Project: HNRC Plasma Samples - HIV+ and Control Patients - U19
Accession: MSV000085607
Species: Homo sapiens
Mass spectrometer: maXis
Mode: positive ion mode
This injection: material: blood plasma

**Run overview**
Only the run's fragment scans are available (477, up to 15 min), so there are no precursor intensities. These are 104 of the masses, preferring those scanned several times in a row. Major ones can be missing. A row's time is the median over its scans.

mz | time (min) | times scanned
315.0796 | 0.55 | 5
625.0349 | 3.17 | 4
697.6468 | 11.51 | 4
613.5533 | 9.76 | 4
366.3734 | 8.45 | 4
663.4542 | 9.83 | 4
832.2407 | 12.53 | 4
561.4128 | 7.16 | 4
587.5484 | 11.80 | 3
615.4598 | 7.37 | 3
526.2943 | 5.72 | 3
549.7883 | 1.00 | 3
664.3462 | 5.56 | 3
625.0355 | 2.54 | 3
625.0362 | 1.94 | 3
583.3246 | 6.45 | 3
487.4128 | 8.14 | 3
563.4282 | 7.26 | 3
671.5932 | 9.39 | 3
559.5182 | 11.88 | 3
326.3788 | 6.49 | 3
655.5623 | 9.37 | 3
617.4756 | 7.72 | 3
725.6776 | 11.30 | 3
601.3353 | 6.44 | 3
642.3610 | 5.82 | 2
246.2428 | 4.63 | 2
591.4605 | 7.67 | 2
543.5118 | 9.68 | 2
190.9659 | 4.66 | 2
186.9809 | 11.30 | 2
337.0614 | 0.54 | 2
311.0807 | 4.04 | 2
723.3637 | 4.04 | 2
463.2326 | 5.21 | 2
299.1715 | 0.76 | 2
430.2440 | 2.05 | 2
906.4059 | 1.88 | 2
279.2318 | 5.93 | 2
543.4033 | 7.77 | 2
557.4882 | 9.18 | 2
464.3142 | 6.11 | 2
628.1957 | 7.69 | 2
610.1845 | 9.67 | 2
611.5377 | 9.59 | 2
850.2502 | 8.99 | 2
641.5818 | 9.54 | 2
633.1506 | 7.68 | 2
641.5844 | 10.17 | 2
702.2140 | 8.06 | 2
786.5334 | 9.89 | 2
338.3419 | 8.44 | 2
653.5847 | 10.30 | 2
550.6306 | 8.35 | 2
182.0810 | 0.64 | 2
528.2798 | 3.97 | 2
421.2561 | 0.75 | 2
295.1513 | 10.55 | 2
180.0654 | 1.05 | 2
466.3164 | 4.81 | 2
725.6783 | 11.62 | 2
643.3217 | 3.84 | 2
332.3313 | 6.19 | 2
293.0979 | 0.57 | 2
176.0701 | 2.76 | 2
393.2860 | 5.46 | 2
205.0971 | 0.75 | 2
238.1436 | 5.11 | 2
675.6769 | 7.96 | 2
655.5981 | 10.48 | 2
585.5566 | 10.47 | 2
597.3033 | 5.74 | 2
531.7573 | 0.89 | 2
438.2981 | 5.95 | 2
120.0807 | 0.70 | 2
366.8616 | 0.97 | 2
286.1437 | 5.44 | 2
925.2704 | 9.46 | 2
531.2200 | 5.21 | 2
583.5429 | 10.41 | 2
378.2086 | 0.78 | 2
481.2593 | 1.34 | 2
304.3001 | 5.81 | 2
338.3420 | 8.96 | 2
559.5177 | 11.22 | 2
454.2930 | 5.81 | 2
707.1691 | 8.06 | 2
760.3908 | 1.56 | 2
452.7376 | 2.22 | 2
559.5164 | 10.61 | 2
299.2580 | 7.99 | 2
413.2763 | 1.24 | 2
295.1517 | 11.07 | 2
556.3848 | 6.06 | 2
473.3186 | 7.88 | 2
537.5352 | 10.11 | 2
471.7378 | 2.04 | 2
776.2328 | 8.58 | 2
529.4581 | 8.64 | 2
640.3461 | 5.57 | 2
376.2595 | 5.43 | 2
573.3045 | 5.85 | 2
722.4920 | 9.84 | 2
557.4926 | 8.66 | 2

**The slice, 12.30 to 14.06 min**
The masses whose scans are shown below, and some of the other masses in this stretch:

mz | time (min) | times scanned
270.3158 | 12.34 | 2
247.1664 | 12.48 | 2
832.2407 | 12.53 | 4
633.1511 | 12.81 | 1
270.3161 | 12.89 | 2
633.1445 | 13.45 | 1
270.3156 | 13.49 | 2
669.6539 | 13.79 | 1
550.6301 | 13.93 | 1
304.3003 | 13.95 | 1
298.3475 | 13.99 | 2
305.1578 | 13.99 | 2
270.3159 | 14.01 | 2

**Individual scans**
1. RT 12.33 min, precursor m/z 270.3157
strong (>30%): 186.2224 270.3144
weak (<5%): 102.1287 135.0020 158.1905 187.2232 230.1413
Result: Best ion formula, uncertain: C18H40N+. This spectrum alone may not be enough to confirm it. (p = 0.81).
Peak formulas, by exact mass:
m/z 158.1905 C10H24N+
m/z 186.2224 C12H28N+ (C6H12 lost)
m/z 270.3144 C18H40N+ precursor

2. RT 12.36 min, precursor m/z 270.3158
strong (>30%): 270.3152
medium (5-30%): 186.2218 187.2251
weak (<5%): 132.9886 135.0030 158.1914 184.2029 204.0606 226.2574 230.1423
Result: Best ion formula, uncertain: C18H40N+. This spectrum alone may not be enough to confirm it. (p = 0.81).
Peak formulas, by exact mass:
m/z 186.2218 C12H28N+ (C6H12 lost)
m/z 270.3152 C18H40N+ precursor

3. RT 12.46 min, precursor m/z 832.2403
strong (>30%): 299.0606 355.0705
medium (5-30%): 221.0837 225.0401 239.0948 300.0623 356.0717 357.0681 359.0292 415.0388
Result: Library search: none. No confident formula.

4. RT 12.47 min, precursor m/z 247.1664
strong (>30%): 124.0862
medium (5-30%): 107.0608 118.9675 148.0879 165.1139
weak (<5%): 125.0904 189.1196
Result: Best ion formula, uncertain: C12H19N6+. (p = 0.74).
Peak formulas, by exact mass:
m/z 107.0608 C6H7N2+
m/z 124.0862 C6H10N3+
m/z 165.1139 C8H13N4+ (C4H6N2 lost)

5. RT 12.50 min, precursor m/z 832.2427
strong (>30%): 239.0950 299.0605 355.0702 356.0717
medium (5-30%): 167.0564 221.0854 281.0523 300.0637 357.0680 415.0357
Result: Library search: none. No confident formula. Low-mass fragments fit 167.0564 C6H7N4O2+.

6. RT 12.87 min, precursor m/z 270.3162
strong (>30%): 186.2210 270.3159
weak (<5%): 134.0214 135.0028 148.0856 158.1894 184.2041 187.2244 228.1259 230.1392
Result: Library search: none. Candidate ion formulas, none certain: C18H40N+ 0.34.

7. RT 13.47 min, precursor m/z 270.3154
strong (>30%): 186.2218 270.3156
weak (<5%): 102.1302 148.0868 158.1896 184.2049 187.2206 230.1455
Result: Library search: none. Candidate ion formulas, none certain: C18H40N+ 0.81. Assuming C18H40N+: assigned product ions: 186.2218 C12H28N+, 184.2049 C12H26N+, 158.1896 C10H24N+.

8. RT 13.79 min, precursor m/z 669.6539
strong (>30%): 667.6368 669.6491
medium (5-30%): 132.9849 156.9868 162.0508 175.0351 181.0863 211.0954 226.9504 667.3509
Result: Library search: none. Candidate ion formulas, none certain: C46H85O2+ 0.19.

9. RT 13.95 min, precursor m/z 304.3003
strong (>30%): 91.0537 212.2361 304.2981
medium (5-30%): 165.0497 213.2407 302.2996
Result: Ion formula C21H38N+; adduct and structure open.

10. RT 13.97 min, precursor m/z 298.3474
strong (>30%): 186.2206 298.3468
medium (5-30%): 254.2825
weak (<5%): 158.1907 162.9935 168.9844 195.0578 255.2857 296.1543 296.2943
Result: Ion formula C20H44N+; adduct and structure open. (p = 0.93). Class: Organonitrogen compounds.
Peak formulas, by exact mass:
m/z 158.1907 C10H24N+
m/z 186.2206 C12H28N+
m/z 298.3468 C20H44N+ precursor

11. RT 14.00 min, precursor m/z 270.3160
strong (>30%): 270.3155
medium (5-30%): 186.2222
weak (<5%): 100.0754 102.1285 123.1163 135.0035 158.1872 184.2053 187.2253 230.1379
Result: Best ion formula, uncertain: C18H40N+. This spectrum alone may not be enough to confirm it. (p = 0.70).
Peak formulas, by exact mass:
m/z 102.1285 C6H16N+
m/z 184.2053 C12H26N+ (C6H14 lost)
m/z 186.2222 C12H28N+ (C6H12 lost)
m/z 270.3155 C18H40N+ precursor

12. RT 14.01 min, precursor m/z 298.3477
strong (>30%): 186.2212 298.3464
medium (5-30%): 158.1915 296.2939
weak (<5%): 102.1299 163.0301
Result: Ion formula C20H44N+; adduct and structure open. (p = 0.92). Class: Organonitrogen compounds.
Peak formulas, by exact mass:
m/z 186.2212 C12H28N+
m/z 298.3464 C20H44N+ precursor

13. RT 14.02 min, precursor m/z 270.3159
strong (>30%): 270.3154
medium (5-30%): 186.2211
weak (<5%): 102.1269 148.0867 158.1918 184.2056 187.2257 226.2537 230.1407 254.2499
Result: Ion formula C18H40N+; adduct and structure open. (p = 1.00). Class: Organonitrogen compounds.
Peak formulas, by exact mass:
m/z 102.1269 C6H16N+
m/z 184.2056 C12H26N+ (C6H14 lost)
m/z 186.2211 C12H28N+ (C6H12 lost)
m/z 226.2537 C15H32N+ (C3H8 lost)
m/z 270.3154 C18H40N+ precursor

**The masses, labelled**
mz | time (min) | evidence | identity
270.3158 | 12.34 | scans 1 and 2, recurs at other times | tentatively C18H40N+ (perhaps background, or a peak's tail)
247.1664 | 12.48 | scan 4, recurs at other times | tentatively C12H19N6+ (perhaps background, or a peak's tail)
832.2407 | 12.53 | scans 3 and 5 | unassigned
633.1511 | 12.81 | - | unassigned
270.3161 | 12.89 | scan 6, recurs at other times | unassigned (perhaps background, or a peak's tail)
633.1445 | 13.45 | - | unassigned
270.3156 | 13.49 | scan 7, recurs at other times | unassigned (perhaps background, or a peak's tail)
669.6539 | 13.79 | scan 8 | unassigned
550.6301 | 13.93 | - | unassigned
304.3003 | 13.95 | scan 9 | probably C21H38N+
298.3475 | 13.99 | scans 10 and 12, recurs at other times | C20H44N+ (perhaps background, or a peak's tail)
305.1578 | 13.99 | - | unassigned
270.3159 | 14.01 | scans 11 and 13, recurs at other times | tentatively C18H40N+ (perhaps background, or a peak's tail)